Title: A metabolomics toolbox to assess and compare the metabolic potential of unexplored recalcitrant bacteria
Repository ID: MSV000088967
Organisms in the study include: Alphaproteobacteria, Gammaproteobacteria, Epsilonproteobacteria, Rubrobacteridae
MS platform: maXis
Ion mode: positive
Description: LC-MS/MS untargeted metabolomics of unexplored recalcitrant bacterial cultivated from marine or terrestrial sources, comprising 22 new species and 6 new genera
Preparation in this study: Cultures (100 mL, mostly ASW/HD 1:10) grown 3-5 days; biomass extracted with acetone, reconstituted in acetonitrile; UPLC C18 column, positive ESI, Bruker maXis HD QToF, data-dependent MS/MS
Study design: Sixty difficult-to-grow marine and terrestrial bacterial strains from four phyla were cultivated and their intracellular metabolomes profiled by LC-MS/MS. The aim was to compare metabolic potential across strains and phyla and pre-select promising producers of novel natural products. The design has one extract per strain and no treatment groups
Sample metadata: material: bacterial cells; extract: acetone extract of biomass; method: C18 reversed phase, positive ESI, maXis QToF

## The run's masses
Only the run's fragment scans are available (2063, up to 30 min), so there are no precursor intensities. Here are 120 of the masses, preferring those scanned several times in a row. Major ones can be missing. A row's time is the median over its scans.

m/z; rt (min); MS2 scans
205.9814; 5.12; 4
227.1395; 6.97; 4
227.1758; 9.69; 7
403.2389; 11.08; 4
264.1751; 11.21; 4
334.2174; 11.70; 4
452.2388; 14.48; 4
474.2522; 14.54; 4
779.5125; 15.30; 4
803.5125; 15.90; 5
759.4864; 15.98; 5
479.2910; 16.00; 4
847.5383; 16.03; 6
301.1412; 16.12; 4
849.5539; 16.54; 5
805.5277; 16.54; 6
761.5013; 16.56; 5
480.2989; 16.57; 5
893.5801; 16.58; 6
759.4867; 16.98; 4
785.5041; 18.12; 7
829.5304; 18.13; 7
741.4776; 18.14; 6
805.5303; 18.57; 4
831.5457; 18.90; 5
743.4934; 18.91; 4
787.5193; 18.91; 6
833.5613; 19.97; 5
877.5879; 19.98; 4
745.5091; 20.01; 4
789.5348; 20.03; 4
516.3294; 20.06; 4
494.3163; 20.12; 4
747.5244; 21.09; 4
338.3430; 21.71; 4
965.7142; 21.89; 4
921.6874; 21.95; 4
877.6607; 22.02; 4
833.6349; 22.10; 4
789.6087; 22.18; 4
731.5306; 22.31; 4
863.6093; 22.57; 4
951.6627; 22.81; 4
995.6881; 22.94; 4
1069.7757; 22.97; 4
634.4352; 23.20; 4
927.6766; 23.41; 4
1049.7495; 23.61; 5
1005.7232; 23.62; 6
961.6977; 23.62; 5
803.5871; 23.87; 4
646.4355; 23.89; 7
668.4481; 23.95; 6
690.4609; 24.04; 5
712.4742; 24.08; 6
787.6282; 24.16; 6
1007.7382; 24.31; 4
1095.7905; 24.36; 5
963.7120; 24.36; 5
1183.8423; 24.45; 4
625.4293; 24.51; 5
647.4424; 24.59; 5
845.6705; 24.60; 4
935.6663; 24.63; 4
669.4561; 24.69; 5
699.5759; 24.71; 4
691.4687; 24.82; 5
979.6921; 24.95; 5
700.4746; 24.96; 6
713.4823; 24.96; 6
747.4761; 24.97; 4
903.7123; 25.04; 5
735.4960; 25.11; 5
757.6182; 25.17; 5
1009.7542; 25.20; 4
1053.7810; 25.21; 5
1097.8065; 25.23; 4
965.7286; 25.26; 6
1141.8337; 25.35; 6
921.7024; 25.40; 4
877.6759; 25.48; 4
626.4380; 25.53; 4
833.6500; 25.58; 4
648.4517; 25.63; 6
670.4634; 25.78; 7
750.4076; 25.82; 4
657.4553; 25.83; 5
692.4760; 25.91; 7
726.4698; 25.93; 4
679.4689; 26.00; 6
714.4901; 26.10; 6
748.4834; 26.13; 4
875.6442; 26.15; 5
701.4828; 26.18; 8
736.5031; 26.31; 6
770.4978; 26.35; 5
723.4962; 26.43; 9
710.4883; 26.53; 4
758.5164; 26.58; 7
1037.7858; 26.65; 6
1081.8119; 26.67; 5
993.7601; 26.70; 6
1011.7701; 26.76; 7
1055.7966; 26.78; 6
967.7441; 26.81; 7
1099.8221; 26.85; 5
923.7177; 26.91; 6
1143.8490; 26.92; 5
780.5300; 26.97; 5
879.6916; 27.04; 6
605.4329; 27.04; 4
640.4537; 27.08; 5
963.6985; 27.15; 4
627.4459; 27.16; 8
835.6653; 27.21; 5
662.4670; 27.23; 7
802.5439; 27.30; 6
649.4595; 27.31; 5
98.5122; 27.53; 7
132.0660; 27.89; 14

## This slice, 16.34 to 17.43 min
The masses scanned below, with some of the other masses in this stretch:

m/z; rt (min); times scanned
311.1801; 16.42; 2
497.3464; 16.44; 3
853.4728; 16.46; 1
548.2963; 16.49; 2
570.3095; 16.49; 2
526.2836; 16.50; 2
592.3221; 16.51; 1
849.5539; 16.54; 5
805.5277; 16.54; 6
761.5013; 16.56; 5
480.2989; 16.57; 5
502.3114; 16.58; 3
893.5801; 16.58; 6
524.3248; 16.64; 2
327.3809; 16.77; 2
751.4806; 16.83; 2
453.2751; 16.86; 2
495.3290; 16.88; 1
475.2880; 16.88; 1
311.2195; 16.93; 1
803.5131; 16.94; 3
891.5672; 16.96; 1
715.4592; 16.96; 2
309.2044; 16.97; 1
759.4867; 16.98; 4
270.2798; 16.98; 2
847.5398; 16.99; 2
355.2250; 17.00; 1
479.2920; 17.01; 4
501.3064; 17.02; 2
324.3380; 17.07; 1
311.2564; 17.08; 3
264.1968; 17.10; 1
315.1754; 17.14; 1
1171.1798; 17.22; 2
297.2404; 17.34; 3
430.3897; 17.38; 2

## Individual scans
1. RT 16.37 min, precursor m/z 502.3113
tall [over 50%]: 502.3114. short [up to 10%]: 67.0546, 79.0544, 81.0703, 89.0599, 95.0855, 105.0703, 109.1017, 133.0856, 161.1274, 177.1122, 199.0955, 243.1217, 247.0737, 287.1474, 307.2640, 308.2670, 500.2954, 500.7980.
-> By mass alone: 109.1017 C8H13+, 105.0703 C8H9+, 95.0855 C7H11+, 89.0599 C4H9O2+, 81.0703 C6H9+, 79.0544 C6H7+, 67.0546 C5H7+. Often a marker: 89.0599 (polyethylene glycol unit); isomers are possible.

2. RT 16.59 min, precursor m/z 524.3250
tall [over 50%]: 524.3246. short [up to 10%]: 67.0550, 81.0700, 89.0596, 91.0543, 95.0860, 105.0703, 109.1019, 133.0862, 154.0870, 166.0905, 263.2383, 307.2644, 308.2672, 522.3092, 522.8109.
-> By mass alone: 154.0870 C8H12NO2+, 109.1019 C8H13+, 105.0703 C8H9+, 95.0860 C7H11+, 91.0543 C7H7+, 89.0596 C4H9O2+, 81.0700 C6H9+, 67.0550 C5H7+.

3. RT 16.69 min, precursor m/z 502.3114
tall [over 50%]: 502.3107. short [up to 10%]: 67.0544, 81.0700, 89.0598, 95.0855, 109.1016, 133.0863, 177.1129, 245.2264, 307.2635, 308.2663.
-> By mass alone: 133.0863 C6H13O3+, 109.1016 C8H13+, 95.0855 C7H11+, 89.0598 C4H9O2+, 81.0700 C6H9+, 67.0544 C5H7+. Often a marker: 133.0863 (polyethylene glycol unit), 89.0598 (polyethylene glycol unit); isomers are possible.

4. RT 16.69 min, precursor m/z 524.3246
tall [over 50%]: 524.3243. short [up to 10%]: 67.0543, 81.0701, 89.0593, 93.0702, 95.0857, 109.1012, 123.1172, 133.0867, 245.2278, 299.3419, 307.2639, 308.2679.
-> By mass alone: 133.0867 C6H13O3+, 123.1172 C9H15+, 109.1012 C8H13+, 95.0857 C7H11+, 93.0702 C7H9+, 89.0593 C4H9O2+, 81.0701 C6H9+, 67.0543 C5H7+. Often a marker: 133.0867 (polyethylene glycol unit), 89.0593 (polyethylene glycol unit); isomers are possible.

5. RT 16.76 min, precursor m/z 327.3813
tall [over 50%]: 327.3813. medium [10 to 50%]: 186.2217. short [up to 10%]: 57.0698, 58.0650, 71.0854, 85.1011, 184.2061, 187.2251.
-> By mass alone: 71.0854 C5H11+, 58.0650 C3H8N+.

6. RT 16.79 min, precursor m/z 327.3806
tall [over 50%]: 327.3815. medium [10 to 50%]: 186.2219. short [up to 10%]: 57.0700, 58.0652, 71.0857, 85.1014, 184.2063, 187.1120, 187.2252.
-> By mass alone: 71.0857 C5H11+, 58.0652 C3H8N+.

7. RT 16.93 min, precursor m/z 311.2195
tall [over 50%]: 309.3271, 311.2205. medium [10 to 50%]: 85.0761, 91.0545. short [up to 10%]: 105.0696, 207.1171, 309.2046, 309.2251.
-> By mass alone: 91.0545 C7H7+, 85.0761 C4H9N2+. Often a marker: 91.0545 (benzyl or tropylium); isomers are possible.

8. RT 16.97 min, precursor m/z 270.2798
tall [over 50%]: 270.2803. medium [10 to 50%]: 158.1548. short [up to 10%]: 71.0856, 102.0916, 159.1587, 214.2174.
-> C17H36NO+; most likely C17H35NO as [M+H]+. No structure assigned.
Ranked candidates for C17H35NO [M+H]+:
N-octylnonanamide, CCCCCCCCNC(=O)CCCCCCCC, p=0.14
N-(2-ethylhexyl)-3,5,5-trimethylhexanamide, CCCCC(CC)CNC(=O)CC(C)CC(C)(C)C, p=0.09
7-methyl-N-octyloctanamide, CCCCCCCCNC(=O)CCCCCC(C)C, p=0.06
something else, p=0.71
Peak assignments:
270.2803 C17H36NO+ precursor
214.2174 C13H28NO+
158.1548 C9H20NO+
102.0916 C5H12NO+
71.0856 C5H11+

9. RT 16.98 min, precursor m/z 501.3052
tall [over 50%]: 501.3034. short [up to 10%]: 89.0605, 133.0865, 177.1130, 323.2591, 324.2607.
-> Ion formula probably C22H41N6O7+. The call may need more than this one scan.
Peak assignments:
501.3034 C22H41N6O7+ precursor
177.1130 C8H17O4+
133.0865 C6H13O3+
89.0605 C4H9O2+

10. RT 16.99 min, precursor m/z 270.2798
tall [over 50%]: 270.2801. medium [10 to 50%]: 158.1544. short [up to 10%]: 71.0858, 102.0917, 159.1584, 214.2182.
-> C17H36NO+; most likely C17H35NO as [M+H]+. No structure assigned.
Ranked candidates for C17H35NO [M+H]+:
N-octylnonanamide, CCCCCCCCNC(=O)CCCCCCCC, p=0.14
N-(2-ethylhexyl)-3,5,5-trimethylhexanamide, CCCCC(CC)CNC(=O)CC(C)CC(C)(C)C, p=0.09
7-methyl-N-octyloctanamide, CCCCCCCCNC(=O)CCCCCC(C)C, p=0.06
something else, p=0.71
Peak assignments:
270.2801 C17H36NO+ precursor
214.2182 C13H28NO+
158.1544 C9H20NO+
102.0917 C5H12NO+
71.0858 C5H11+

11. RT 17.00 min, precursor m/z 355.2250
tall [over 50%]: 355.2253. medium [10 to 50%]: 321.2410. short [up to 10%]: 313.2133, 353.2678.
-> Ion formula probably C21H32NaO3+.

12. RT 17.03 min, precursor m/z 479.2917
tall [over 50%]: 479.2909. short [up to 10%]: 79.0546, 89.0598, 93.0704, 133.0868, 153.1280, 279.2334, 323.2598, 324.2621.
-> By mass alone: 153.1280 C10H17O+, 133.0868 C6H13O3+, 93.0704 C7H9+, 89.0598 C4H9O2+, 79.0546 C6H7+. Often a marker: 133.0868 (polyethylene glycol unit), 89.0598 (polyethylene glycol unit); isomers are possible.

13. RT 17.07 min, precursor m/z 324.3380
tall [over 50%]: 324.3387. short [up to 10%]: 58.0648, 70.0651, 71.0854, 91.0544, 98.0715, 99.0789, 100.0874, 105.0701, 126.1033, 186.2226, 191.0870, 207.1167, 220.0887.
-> Tentative formulas, best first: C20H42N3+, score 0.78. Top candidate: [M+H]+ of C20H41N3. Under C20H42N3+: assigned ions: 186.2226 C12H28N+, 126.1033 C6H12N3+, 105.0701 C8H9+, 100.0874 C4H10N3+, 98.0715 C4H8N3+, 91.0544 C7H7+, 71.0854 C5H11+, 70.0651 C4H8N+, 58.0648 C3H8N+.

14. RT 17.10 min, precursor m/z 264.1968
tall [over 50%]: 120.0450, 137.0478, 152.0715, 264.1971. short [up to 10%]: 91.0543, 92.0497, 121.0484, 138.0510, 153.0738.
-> C16H26NO2+; most likely C16H25NO2 as [M+H]+. No structure assigned. Likely class: Benzene and substituted derivatives.
Peak assignments:
264.1971 C16H26NO2+ precursor
152.0715 C8H10NO2+
137.0478 C7H7NO2+•
120.0450 C7H6NO+
92.0497 C6H6N+
91.0543 C7H7+

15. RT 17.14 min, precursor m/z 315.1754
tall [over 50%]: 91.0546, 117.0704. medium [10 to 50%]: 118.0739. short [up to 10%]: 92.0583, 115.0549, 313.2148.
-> Ion formula probably C23H23O+.
Peak assignments:
117.0704 C9H9+
115.0549 C9H7+
91.0546 C7H7+

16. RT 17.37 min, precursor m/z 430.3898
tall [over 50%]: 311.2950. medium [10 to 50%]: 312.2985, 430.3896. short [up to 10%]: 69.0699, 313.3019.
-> Tentatively bis(2-hydroxyethyl)-methyl-(2-octadecanoyloxyethyl)azanium, CCCCCCCCCCCCCCCCCC(=O)OCC[N+](C)(CCO)CCO or a related isomer (C25H52NO4, [M]+).
Peak assignments:
430.3896 C25H52NO4+ precursor
311.2950 C20H39O2+

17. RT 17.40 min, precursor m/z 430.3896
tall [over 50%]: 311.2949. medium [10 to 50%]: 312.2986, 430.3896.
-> Ion formula probably C25H52NO4+.
Ranked candidates:
bis(2-hydroxyethyl)-methyl-(2-octadecanoyloxyethyl)azanium, CCCCCCCCCCCCCCCCCC(=O)OCC[N+](C)(CCO)CCO as [M]+, p=0.23
2-(2-prop-2-enoxyethoxy)ethyl octadecanoate, C=CCOCCOCCOC(=O)CCCCCCCCCCCCCCCCC as [M+NH4]+, p=0.07
something else, p=0.70
Peak assignments:
430.3896 C25H52NO4+ precursor
311.2949 C20H39O2+

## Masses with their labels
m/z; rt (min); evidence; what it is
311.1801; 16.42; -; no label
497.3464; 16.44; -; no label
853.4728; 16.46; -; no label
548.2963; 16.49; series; likely an ethoxylated polymer, one of a series with steps of C2H4O
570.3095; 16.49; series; likely an ethoxylated polymer, one of a series with steps of C2H4O
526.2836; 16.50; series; likely an ethoxylated polymer, one of a series with steps of C2H4O
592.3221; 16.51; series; likely an ethoxylated polymer, one of a series with steps of C2H4O
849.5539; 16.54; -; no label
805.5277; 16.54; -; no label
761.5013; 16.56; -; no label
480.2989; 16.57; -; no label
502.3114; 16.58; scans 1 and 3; no label
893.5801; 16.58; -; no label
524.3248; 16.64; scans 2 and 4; no label
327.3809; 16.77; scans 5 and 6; no label
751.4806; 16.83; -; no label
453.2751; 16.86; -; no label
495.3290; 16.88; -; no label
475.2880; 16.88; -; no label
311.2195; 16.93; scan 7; no label
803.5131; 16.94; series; likely an ethoxylated polymer, one of a series with steps of C2H4O
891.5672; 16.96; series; likely an ethoxylated polymer, one of a series with steps of C2H4O
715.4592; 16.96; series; likely an ethoxylated polymer, one of a series with steps of C2H4O
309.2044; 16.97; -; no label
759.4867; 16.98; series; likely an ethoxylated polymer, one of a series with steps of C2H4O
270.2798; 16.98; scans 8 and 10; probably C17H35NO [M+H]+
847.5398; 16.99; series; likely an ethoxylated polymer, one of a series with steps of C2H4O
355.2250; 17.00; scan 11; tentatively C21H32NaO3+
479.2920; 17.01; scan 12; no label
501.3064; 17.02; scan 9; tentatively C22H41N6O7+
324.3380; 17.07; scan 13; no label
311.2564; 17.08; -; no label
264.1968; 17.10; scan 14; probably C16H25NO2 [M+H]+
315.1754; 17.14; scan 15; tentatively C23H23O+
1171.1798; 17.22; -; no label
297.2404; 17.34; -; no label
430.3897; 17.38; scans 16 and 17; tentatively bis(2-hydroxyethyl)-methyl-(2-octadecanoyloxyethyl)azanium or an isomer, C25H52NO4 [M]+, usually a lab contaminant